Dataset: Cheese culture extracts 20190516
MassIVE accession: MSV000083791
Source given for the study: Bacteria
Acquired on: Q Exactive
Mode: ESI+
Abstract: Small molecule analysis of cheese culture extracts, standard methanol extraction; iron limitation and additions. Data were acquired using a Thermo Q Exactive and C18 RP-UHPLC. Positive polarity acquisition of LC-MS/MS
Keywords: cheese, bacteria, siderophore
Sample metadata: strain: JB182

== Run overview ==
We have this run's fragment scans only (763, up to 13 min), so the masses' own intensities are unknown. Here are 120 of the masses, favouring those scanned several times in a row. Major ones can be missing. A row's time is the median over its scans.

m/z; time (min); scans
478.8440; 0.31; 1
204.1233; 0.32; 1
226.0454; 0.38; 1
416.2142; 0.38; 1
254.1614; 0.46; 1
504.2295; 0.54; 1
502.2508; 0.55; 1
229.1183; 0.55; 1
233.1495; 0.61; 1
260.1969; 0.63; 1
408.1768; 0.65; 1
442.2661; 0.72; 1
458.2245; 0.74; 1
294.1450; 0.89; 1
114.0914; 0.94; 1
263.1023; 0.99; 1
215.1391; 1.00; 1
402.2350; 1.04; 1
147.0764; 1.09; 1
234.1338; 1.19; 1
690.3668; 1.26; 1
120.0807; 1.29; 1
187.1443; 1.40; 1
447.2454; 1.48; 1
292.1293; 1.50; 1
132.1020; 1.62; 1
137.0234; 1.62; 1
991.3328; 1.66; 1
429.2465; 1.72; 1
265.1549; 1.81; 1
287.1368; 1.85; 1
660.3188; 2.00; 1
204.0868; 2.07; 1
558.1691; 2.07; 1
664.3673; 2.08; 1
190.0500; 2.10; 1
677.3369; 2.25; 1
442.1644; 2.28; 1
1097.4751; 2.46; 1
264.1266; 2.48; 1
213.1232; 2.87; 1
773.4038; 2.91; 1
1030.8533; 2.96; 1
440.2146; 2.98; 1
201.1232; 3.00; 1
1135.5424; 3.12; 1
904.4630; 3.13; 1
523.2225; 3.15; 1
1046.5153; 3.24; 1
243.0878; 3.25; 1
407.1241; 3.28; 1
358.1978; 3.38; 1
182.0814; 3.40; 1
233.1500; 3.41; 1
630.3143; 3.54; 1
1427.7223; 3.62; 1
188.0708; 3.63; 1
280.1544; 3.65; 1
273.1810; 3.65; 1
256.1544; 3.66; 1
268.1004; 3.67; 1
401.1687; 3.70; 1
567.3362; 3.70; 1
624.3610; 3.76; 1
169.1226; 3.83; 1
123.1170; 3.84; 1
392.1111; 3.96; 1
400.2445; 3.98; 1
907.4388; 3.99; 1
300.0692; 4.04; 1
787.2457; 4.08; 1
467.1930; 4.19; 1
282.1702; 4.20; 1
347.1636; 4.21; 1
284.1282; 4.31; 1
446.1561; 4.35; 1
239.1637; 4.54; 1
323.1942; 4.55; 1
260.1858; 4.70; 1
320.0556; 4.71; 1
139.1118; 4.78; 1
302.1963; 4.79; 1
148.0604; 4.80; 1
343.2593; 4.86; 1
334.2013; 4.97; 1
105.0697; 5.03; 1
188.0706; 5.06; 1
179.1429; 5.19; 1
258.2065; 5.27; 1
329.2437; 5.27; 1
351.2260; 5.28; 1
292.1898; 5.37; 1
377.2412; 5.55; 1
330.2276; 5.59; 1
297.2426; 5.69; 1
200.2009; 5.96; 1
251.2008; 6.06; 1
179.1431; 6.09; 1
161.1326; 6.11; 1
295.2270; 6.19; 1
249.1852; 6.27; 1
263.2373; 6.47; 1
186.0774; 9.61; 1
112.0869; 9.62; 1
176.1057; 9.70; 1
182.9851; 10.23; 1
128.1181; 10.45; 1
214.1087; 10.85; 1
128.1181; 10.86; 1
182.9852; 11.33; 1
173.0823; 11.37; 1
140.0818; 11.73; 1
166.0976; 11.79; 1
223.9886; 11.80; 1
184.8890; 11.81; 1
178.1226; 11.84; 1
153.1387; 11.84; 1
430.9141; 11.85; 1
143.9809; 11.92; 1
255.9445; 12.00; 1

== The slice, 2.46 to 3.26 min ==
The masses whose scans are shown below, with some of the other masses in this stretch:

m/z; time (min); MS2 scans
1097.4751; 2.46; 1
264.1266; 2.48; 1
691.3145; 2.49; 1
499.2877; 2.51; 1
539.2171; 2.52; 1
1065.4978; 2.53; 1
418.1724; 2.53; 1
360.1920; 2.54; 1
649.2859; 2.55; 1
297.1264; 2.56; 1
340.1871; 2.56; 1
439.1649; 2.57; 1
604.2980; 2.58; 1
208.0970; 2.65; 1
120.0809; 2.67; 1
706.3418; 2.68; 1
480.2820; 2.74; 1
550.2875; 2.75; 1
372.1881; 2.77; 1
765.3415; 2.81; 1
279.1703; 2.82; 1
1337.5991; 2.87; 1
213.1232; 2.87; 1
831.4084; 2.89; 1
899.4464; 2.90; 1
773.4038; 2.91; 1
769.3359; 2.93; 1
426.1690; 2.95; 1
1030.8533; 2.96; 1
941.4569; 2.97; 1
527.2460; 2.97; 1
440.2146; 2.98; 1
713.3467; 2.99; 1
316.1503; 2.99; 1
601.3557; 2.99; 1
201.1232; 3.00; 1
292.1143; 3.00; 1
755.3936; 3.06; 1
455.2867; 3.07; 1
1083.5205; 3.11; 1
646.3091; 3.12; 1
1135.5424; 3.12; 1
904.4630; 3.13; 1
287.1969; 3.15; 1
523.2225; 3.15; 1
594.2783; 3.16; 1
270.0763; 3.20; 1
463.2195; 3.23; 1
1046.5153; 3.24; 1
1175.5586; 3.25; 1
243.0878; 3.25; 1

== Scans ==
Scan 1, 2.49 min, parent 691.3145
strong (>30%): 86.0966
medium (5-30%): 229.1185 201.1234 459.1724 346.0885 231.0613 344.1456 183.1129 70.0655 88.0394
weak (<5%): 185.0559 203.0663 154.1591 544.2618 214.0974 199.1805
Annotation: Fragments with one fitting formula: 88.0394 C3H6NO2+, 86.0966 C5H12N+, 70.0655 C4H8N+. Often a marker: 86.0966 (leucine or isoleucine immonium); isomers are possible.

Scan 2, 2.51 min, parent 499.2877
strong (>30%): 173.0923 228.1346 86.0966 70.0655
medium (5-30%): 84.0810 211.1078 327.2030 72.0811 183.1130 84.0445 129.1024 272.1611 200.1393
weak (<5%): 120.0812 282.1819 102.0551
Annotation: C22H39N6O7+; most likely C22H38N6O7 as [M+H]+. No structure assigned. Class: Polypeptides.
Annotated peaks: 70.0655 = C4H8N+ | 72.0811 = C4H10N+ | 84.0445 = C4H6NO+ | 84.0810 = C5H10N+ | 86.0966 = C5H12N+ | 129.1024 = C6H13N2O+ | 173.0923 = C7H13N2O3+ | 183.1130 = C9H15N2O2+ | 200.1393 = C9H18N3O2+ | 211.1078 = C10H15N2O3+ | 228.1346 = C10H18N3O3+ | 272.1611 = C12H22N3O4+ | 327.2030 = C15H27N4O4+ loss of C7H12N2O3

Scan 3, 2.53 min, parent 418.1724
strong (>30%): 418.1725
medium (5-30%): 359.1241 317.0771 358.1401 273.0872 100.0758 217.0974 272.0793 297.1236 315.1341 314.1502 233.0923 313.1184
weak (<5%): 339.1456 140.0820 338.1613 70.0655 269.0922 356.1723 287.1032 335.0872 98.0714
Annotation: C19H24N5O6+; most likely C19H23N5O6 as [M+H]+. No structure assigned.
Annotated peaks: 70.0655 = C4H8N+ | 98.0714 = C4H8N3+ | 100.0758 = C5H10NO+ | 140.0820 = C6H10N3O+ | 217.0974 = C12H13N2O2+ | 233.0923 = C12H13N2O3+ loss of C7H11N3O3 | 269.0922 = C15H13N2O3+ loss of C4H11N3O3 | 272.0793 = C14H12N2O4+• | 273.0872 = C14H13N2O4+ loss of C5H11N3O2 | 287.1032 = C15H15N2O4+ loss of C4H9N3O2 | 297.1236 = C17H17N2O3+ loss of C2H7N3O3 | 313.1184 = C17H17N2O4+ loss of C2H7N3O2 | 314.1502 = C17H20N3O3+ loss of C2H4N2O3 | 315.1341 = C17H19N2O4+ loss of C2H5N3O2 | 317.0771 = C15H13N2O6+ loss of C4H11N3 | 338.1613 = C18H20N5O2+ loss of CH4O4 | 339.1456 = C18H19N4O3+ loss of CH5NO3 | 356.1723 = C18H22N5O3+ loss of CH2O3 | 358.1401 = C18H20N3O5+ loss of CH4N2O | 359.1241 = C18H19N2O6+ loss of CH5N3 | 418.1725 = precursor

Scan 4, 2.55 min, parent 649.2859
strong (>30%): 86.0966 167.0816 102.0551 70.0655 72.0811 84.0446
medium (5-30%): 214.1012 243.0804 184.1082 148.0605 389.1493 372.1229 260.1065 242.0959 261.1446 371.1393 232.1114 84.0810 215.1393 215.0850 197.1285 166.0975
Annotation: C26H45N6O11S+; most likely C26H44N6O11S as [M+H]+. No structure assigned.
Possible structures for C26H44N6O11S [M+H]+ (probability): CSCCC(NC(=O)C(N)CCC(N)=O)C(=O)NC(CCC(=O)O)C(=O)NC(CC(C)C)C(=O)NC(CCC(=O)O)C(=O)O (in silico) 16% | other 84%
Annotated peaks: 70.0655 = C4H8N+ | 72.0811 = C4H10N+ | 84.0446 = C4H6NO+ | 84.0810 = C5H10N+ | 86.0966 = C5H12N+ | 102.0551 = C4H8NO2+ | 148.0605 = C5H10NO4+ | 166.0975 = C8H12N3O+ | 167.0816 = C8H11N2O2+ | 184.1082 = C8H14N3O2+ | 197.1285 = C10H17N2O2+ | 214.1012 = C9H16N3OS+ | 215.1393 = C10H19N2O3+ | 261.1446 = C11H21N2O5+ | 371.1393 = C15H23N4O5S+ | 372.1229 = C15H22N3O6S+

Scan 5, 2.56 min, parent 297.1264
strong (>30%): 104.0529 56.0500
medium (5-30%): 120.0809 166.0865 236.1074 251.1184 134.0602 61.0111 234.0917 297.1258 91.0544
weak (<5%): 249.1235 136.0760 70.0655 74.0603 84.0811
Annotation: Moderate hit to H-Met-Phe-OH, CSCCC(N)C(=O)NC(Cc1ccccc1)C(=O)O; C14H20N2O3S as [M+H]+. The formula is firmer than the structure.
Annotated peaks: 56.0500 = C3H6N+ | 61.0111 = C2H5S+ | 70.0655 = C4H8N+ | 74.0603 = C3H8NO+ | 84.0811 = C5H10N+ | 91.0544 = C7H7+ | 104.0529 = C4H10NS+ loss of C10H11NO3 | 120.0809 = C8H10N+ loss of C6H11NO3S | 166.0865 = C9H12NO2+ loss of C5H9NOS | 249.1235 = C13H17N2O3+ loss of CH4S | 297.1258 = precursor

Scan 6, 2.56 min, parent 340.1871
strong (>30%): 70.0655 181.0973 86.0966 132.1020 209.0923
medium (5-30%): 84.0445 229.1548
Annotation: Tentatively CCC(C)C(NC(=O)C1CCC(=O)N1)C(=O)N1CCCC1C(=O)O or a related isomer (C16H25N3O5, [M+H]+).
Possible structures for C16H25N3O5 [M+H]+ (probability): CCC(C)C(NC(=O)C1CCC(=O)N1)C(=O)N1CCCC1C(=O)O 6% | CC(C)CC(NC(=O)C1CCCN1C(=O)C1CCC(=O)N1)C(=O)O (in silico) 3% | CCC(C)C(NC(=O)C1CCCN1C(=O)C1CCC(=O)N1)C(=O)O (in silico) 3% | other 88%
Annotated peaks: 70.0655 = C4H8N+ | 84.0445 = C4H6NO+ | 86.0966 = C5H12N+ | 132.1020 = C6H14NO2+ | 181.0973 = C9H13N2O2+ loss of C7H13NO3 | 209.0923 = C10H13N2O3+ loss of C6H13NO2 | 229.1548 = C11H21N2O3+ loss of C5H5NO2

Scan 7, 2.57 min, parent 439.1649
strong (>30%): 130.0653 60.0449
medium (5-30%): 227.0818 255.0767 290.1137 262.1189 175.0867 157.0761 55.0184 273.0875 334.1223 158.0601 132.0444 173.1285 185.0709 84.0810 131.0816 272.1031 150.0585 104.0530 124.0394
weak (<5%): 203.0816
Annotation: C19H27N4O6S+; most likely C19H26N4O6S as [M+H]+. No structure assigned. Class: Carboxylic acids and derivatives.
Possible structures for C19H26N4O6S [M+H]+ (probability): CSCCC(NC(=O)C(CC1(O)C=Nc2ccccc21)NC(=O)C(N)CO)C(=O)O (in silico) 12% | other 88%
Annotated peaks: 55.0184 = C3H3O+ | 60.0449 = C2H6NO+ | 84.0810 = C5H10N+ | 104.0530 = C4H10NS+ | 124.0394 = C6H6NO2+ | 130.0653 = C9H8N+ | 131.0816 = C5H11N2O2+ | 132.0444 = C8H6NO+ | 150.0585 = C5H12NO2S+ | 157.0761 = C10H9N2+ | 158.0601 = C10H8NO+ | 173.1285 = C8H17N2O2+ | 175.0867 = C10H11N2O+ | 203.0816 = C11H11N2O2+ | 262.1189 = C13H16N3O3+ loss of C6H11NO3S | 272.1031 = C14H14N3O3+ loss of C5H13NO3S | 290.1137 = C14H16N3O4+ loss of C5H11NO2S | 334.1223 = C16H20N3O3S+ loss of C3H7NO3

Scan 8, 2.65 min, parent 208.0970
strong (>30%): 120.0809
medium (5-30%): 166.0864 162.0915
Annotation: [M+H]+ of N-acetylphenylalanine (C11H13NO3); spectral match. CC(=O)NC(Cc1ccccc1)C(=O)O.
Annotated peaks: 120.0809 = C8H10N+ phenylalanine immonium | 162.0915 = C10H12NO+ loss of CH2O2 | 166.0864 = C9H12NO2+ loss of C2H2O

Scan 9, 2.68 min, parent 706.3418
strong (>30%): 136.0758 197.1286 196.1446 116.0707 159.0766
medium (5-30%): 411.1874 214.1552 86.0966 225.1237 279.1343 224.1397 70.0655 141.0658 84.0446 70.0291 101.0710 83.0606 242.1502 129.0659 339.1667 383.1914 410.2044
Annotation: C32H48N7O11+; most likely C32H47N7O11 as [M+H]+. No structure assigned. Class: Polypeptides.
Possible structures for C32H47N7O11 [M+H]+ (probability): CC(C)CC(NC(=O)C(N)CCC(N)=O)C(=O)NC(CC(=O)O)C(=O)NC(C)C(=O)NC(Cc1ccc(O)cc1)C(=O)N1CCCC1C(=O)O (in silico) 14% | other 86%
Annotated peaks: 70.0291 = C3H4NO+ | 70.0655 = C4H8N+ | 83.0606 = C4H7N2+ | 84.0446 = C4H6NO+ | 86.0966 = C5H12N+ | 101.0710 = C4H9N2O+ | 116.0707 = C5H10NO2+ | 129.0659 = C5H9N2O2+ | 136.0758 = C8H10NO+ | 141.0658 = C6H9N2O2+ | 159.0766 = C6H11N2O3+ | 196.1446 = C10H18N3O+ | 197.1286 = C10H17N2O2+ | 214.1552 = C10H20N3O2+ | 224.1397 = C11H18N3O2+ | 225.1237 = C11H17N2O3+ | 242.1502 = C11H20N3O3+ | 279.1343 = C14H19N2O4+ | 339.1667 = C15H23N4O5+ | 383.1914 = C16H31O10+ | 410.2044 = C18H28N5O6+

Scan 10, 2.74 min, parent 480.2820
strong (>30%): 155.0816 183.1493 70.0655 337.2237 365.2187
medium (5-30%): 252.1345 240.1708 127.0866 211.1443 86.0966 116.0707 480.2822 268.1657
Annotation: C23H38N5O6+; most likely C23H37N5O6 as [M+H]+. No structure assigned. Class: Polypeptides.
Possible structures for C23H37N5O6 [M+H]+ (probability): CCC(C)C(NC(=O)C1CCCN1C(=O)CNC(=O)C1CCCN1)C(=O)N1CCCC1C(=O)O 51% | CC(C)CC(NC(=O)C1CCCN1C(=O)CNC(=O)C1CCCN1)C(=O)N1CCCC1C(=O)O (in silico) 3% | other 46%
Annotated peaks: 70.0655 = C4H8N+ | 86.0966 = C5H12N+ | 116.0707 = C5H10NO2+ | 127.0866 = C6H11N2O+ | 155.0816 = C7H11N2O2+ | 183.1493 = C10H19N2O+ | 211.1443 = C11H19N2O2+ | 240.1708 = C12H22N3O2+ | 252.1345 = C12H18N3O3+ | 268.1657 = C13H22N3O3+ | 337.2237 = C17H29N4O3+ loss of C6H9NO3 | 365.2187 = C18H29N4O4+ loss of C5H9NO2 | 480.2822 = precursor

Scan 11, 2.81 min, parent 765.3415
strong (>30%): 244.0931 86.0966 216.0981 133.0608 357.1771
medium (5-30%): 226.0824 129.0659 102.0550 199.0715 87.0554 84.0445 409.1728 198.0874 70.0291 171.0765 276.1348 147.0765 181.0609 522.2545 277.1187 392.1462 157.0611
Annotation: C33H49N8O13+; most likely C33H48N8O13 as [M+H]+. No structure assigned. Class: Polypeptides.
Possible structures for C33H48N8O13 [M+H]+ (probability): CCC(C)C(NC(=O)C(CCC(N)=O)NC(=O)C(N)CC(=O)O)C(=O)NC(CC(=O)O)C(=O)NC(CCC(N)=O)C(=O)NC(Cc1ccccc1)C(=O)O (in silico) 16% | other 84%
Annotated peaks: 70.0291 = C3H4NO+ | 84.0445 = C4H6NO+ | 86.0966 = C5H12N+ | 87.0554 = C3H7N2O+ | 102.0550 = C4H8NO2+ | 129.0659 = C5H9N2O2+ | 133.0608 = C4H9N2O3+ | 147.0765 = C5H11N2O3+ | 157.0611 = C6H9N2O3+ | 171.0765 = C7H11N2O3+ | 181.0609 = C8H9N2O3+ | 198.0874 = C8H12N3O3+ | 199.0715 = C8H11N2O4+ | 216.0981 = C8H14N3O4+ | 226.0824 = C9H12N3O4+ | 244.0931 = C9H14N3O5+ | 276.1348 = C14H18N3O3+ | 277.1187 = C14H17N2O4+ | 357.1771 = C15H25N4O6+ | 522.2545 = C23H40NO12+

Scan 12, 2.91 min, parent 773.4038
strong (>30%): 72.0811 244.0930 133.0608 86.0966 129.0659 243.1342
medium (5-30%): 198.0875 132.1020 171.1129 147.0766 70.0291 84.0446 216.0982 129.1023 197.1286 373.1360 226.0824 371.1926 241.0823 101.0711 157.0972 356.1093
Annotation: C33H57N8O13+; most likely C33H56N8O13 as [M+H]+. No structure assigned.
Annotated peaks: 70.0291 = C3H4NO+ | 72.0811 = C4H10N+ | 84.0446 = C4H6NO+ | 86.0966 = C5H12N+ | 101.0711 = C4H9N2O+ | 129.0659 = C5H9N2O2+ | 129.1023 = C6H13N2O+ | 132.1020 = C6H14NO2+ | 133.0608 = C4H9N2O3+ | 147.0766 = C5H11N2O3+ | 157.0972 = C7H13N2O2+ | 171.1129 = C8H15N2O2+ | 197.1286 = C10H17N2O2+ | 198.0875 = C8H12N3O3+ | 216.0982 = C8H14N3O4+ | 226.0824 = C9H12N3O4+ | 241.0823 = C10H13N2O5+ | 243.1342 = C11H19N2O4+ | 244.0930 = C9H14N3O5+ | 356.1093 = C14H18N3O8+

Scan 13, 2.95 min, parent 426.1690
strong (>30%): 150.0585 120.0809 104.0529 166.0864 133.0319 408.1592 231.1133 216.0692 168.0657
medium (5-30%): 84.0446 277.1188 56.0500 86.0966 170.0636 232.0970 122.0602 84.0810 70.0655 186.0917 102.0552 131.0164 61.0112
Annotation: C19H28N3O6S+; most likely C19H27N3O6S as [M+H]+. No structure assigned. Class: Carboxylic acids and derivatives.
Possible structures for C19H27N3O6S [M+H]+ (probability): CSCCC(NC(=O)CCC(N)C(=O)NC(Cc1ccccc1)C(=O)O)C(=O)O (in silico) 21% | other 79%
Annotated peaks: 56.0500 = C3H6N+ | 61.0112 = C2H5S+ | 70.0655 = C4H8N+ | 84.0446 = C4H6NO+ | 84.0810 = C5H10N+ | 86.0966 = C5H12N+ | 102.0552 = C4H8NO2+ | 104.0529 = C4H10NS+ | 120.0809 = C8H10N+ | 122.0602 = C7H8NO+ | 131.0164 = C5H7O2S+ | 133.0319 = C5H9O2S+ | 150.0585 = C5H12NO2S+ | 166.0864 = C9H12NO2+ | 168.0657 = C8H10NO3+ | 170.0636 = C8H12NOS+ | 186.0917 = C12H12NO+ | 216.0692 = C9H14NO3S+ | 231.1133 = C13H15N2O2+ loss of C6H13NO4S | 232.0970 = C13H14NO3+ loss of C6H14N2O3S | 277.1188 = C14H17N2O4+ loss of C5H11NO2S | 408.1592 = C19H26N3O5S+ loss of H2O

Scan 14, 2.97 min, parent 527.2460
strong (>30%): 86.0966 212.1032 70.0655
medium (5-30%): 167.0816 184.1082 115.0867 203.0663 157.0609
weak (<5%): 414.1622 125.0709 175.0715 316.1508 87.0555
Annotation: C22H35N6O9+; most likely C22H34N6O9 as [M+H]+. No structure assigned.
Annotated peaks: 70.0655 = C4H8N+ | 86.0966 = C5H12N+ | 115.0867 = C5H11N2O+ | 125.0709 = C6H9N2O+ | 157.0609 = C6H9N2O3+ | 167.0816 = C8H11N2O2+ | 184.1082 = C8H14N3O2+ | 203.0663 = C7H11N2O5+ | 212.1032 = C9H14N3O3+ | 414.1622 = C16H24N5O8+ loss of C6H11NO

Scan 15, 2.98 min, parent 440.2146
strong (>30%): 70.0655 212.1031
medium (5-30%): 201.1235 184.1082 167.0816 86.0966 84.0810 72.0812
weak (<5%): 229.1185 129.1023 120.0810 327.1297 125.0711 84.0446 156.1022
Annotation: Fragments with one fitting formula: 167.0816 C8H11N2O2+, 86.0966 C5H12N+, 84.0810 C5H10N+, 72.0812 C4H10N+, 70.0655 C4H8N+. Often a marker: 86.0966 (leucine or isoleucine immonium), 70.0655 (proline immonium); isomers are possible. Candidate ion formulas, none certain: C19H30N5O7+, score 0.14.

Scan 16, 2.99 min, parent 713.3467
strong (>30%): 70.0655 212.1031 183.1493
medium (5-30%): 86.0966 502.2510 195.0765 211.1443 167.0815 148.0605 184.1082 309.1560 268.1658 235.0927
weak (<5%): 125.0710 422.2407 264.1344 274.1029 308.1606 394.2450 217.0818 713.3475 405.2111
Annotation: C30H49N8O12+; most likely C30H48N8O12 as [M+H]+. No structure assigned. Class: Polypeptides.
Annotated peaks: 70.0655 = C4H8N+ | 86.0966 = C5H12N+ | 125.0710 = C6H9N2O+ | 148.0605 = C5H10NO4+ | 167.0815 = C8H11N2O2+ | 183.1493 = C10H19N2O+ | 184.1082 = C8H14N3O2+ | 195.0765 = C9H11N2O3+ | 211.1443 = C11H19N2O2+ | 212.1031 = C9H14N3O3+ | 235.0927 = C8H15N2O6+ | 264.1344 = C13H18N3O3+ | 268.1658 = C13H22N3O3+ | 309.1560 = C14H21N4O4+ | 422.2407 = C20H32N5O5+ | 502.2510 = C21H36N5O9+ | 713.3475 = precursor

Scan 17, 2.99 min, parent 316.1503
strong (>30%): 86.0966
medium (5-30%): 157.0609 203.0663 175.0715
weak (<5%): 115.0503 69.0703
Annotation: Best ion formula, uncertain: C13H22N3O6+.
Annotated peaks: 86.0966 = C5H12N+ | 115.0503 = C4H7N2O2+ | 157.0609 = C6H9N2O3+ loss of C7H13NO3 | 175.0715 = C6H11N2O4+ loss of C7H11NO2 | 203.0663 = C7H11N2O5+ loss of C6H11NO

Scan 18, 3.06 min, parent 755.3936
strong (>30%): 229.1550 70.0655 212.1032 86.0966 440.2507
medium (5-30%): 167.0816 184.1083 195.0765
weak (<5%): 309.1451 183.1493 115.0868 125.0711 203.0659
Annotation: C33H55N8O12+; most likely C33H54N8O12 as [M+H]+. No structure assigned.
Annotated peaks: 70.0655 = C4H8N+ | 86.0966 = C5H12N+ | 115.0868 = C5H11N2O+ | 167.0816 = C8H11N2O2+ | 183.1493 = C10H19N2O+ | 184.1083 = C8H14N3O2+ | 195.0765 = C9H11N2O3+ | 212.1032 = C9H14N3O3+ | 229.1550 = C11H21N2O3+ | 309.1451 = C15H21N2O5+

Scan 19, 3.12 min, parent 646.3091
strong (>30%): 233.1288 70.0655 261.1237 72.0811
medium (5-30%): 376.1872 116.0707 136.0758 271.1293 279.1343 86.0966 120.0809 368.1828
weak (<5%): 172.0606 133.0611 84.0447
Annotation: Best ion formula, uncertain: C31H44N5O10+.
Annotated peaks: 70.0655 = C4H8N+ | 72.0811 = C4H10N+ | 86.0966 = C5H12N+ | 116.0707 = C5H10NO2+ | 120.0809 = C8H10N+ | 136.0758 = C8H10NO+ | 233.1288 = C13H17N2O2+ | 261.1237 = C14H17N2O3+ | 271.1293 = C12H19N2O5+ | 279.1343 = C14H19N2O4+ | 368.1828 = C17H26N3O6+ | 376.1872 = C19H26N3O5+

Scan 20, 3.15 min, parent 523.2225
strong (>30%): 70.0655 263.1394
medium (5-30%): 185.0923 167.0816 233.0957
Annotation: Ion formula C24H35N4O7S+; adduct and structure open.
Annotated peaks: 70.0655 = C4H8N+ | 167.0816 = C8H11N2O2+ | 185.0923 = C8H13N2O3+ | 263.1394 = C14H19N2O3+

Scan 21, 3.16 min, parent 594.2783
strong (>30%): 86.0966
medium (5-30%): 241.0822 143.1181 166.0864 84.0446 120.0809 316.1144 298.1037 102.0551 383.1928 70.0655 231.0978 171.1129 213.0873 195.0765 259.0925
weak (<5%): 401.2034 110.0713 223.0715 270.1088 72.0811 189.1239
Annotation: Fragments with one fitting formula: 171.1129 C8H15N2O2+, 166.0864 C9H12NO2+, 143.1181 C7H15N2O+, 120.0809 C8H10N+, 102.0551 C4H8NO2+, 86.0966 C5H12N+, 84.0446 C4H6NO+, 70.0655 C4H8N+. Often a marker: 86.0966 (leucine or isoleucine immonium); isomers are possible.

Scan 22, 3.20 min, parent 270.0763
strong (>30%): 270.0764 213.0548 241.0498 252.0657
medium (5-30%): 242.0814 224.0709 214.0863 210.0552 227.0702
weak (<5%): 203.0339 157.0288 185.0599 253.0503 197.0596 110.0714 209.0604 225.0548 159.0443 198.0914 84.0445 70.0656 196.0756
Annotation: Ion formula C15H12NO4+; adduct and structure open.
Annotated peaks: 159.0443 = C10H7O2+ loss of C5H5NO2 | 185.0599 = C12H9O2+ loss of C3H3NO2 | 197.0596 = C13H9O2+ loss of C2H3NO2 | 198.0914 = C13H12NO+ loss of C2O3 | 203.0339 = C11H7O4+ loss of C4H5N | 209.0604 = C14H9O2+ loss of CH3NO2 | 210.0552 = C13H8NO2+ loss of C2H4O2 | 213.0548 = C13H9O3+ loss of C2H3NO | 214.0863 = C13H12NO2+ loss of C2O2 | 224.0709 = C14H10NO2+ loss of CH2O2 | 225.0548 = C14H9O3+ loss of CH3NO | 227.0702 = C14H11O3+ loss of HNCO | 241.0498 = C14H9O4+ loss of CH3N | 242.0814 = C14H12NO3+ loss of CO | 252.0657 = C15H10NO3+ loss of H2O | 253.0503 = C15H9O4+ loss of NH3 | 270.0764 = precursor

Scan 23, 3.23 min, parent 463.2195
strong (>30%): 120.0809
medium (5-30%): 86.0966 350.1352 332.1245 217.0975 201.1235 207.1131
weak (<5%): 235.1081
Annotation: C22H31N4O7+; most likely C22H30N4O7 as [M+H]+. No structure assigned. Class: Carboxylic acids and derivatives.
Possible structures for C22H30N4O7 [M+H]+ (probability): CCC(C)C1NC(=O)C(CC(=O)O)NC(=O)C(CO)NC(=O)C(Cc2ccccc2)NC1=O (in silico) 11% | CCC(C)C1NC(=O)C(Cc2ccccc2)NC(=O)C(CO)NC(=O)C(CC(=O)O)NC1=O (in silico) 9% | other 80%
Annotated peaks: 86.0966 = C5H12N+ | 120.0809 = C8H10N+ | 201.1235 = C9H17N2O3+ | 207.1131 = C11H15N2O2+ | 217.0975 = C12H13N2O2+ | 235.1081 = C12H15N2O3+ | 332.1245 = C16H18N3O5+ loss of C6H13NO2 | 350.1352 = C16H20N3O6+ loss of C6H11NO

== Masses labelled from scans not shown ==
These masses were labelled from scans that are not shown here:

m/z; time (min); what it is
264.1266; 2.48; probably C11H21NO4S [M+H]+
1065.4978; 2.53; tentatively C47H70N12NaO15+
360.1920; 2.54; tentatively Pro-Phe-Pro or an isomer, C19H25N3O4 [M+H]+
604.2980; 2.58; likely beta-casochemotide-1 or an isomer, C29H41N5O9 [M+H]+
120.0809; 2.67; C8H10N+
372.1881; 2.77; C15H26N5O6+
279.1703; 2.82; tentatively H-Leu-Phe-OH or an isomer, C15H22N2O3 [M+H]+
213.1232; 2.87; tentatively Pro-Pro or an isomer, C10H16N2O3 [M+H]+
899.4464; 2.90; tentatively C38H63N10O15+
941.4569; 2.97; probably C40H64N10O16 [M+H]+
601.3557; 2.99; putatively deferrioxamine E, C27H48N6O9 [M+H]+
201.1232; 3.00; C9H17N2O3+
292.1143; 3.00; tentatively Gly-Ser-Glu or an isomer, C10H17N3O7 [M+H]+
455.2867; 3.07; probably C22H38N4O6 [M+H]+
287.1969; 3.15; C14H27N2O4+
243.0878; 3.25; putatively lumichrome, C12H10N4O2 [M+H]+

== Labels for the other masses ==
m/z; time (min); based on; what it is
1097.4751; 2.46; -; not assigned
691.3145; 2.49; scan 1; not assigned
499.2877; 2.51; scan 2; probably C22H38N6O7 [M+H]+
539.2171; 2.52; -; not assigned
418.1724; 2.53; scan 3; probably C19H23N5O6 [M+H]+
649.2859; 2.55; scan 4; probably C26H44N6O11S [M+H]+
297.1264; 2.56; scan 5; tentatively H-Met-Phe-OH or an isomer, C14H20N2O3S [M+H]+
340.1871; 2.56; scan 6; tentatively CCC(C)C(NC(=O)C1CCC(=O)N1)C(=O)N1CCCC1C(=O)O or an isomer, C16H25N3O5 [M+H]+
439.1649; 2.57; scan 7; probably C19H26N4O6S [M+H]+
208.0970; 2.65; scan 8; putatively N-acetylphenylalanine, C11H13NO3 [M+H]+
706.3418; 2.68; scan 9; probably C32H47N7O11 [M+H]+
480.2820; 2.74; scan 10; probably C23H37N5O6 [M+H]+
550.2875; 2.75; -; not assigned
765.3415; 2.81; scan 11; probably C33H48N8O13 [M+H]+
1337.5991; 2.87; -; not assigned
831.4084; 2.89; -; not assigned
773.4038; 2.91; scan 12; probably C33H56N8O13 [M+H]+
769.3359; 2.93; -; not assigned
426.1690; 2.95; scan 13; probably C19H27N3O6S [M+H]+
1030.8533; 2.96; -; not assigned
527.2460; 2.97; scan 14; probably C22H34N6O9 [M+H]+
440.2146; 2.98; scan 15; not assigned
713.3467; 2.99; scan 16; probably C30H48N8O12 [M+H]+
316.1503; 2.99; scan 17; tentatively C13H22N3O6+
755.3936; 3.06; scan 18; probably C33H54N8O12 [M+H]+
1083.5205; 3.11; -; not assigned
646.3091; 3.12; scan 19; tentatively C31H44N5O10+
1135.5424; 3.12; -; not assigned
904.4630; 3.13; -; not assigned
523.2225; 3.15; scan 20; C24H35N4O7S+
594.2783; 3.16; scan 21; not assigned
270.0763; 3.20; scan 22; C15H12NO4+
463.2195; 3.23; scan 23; probably C22H30N4O7 [M+H]+
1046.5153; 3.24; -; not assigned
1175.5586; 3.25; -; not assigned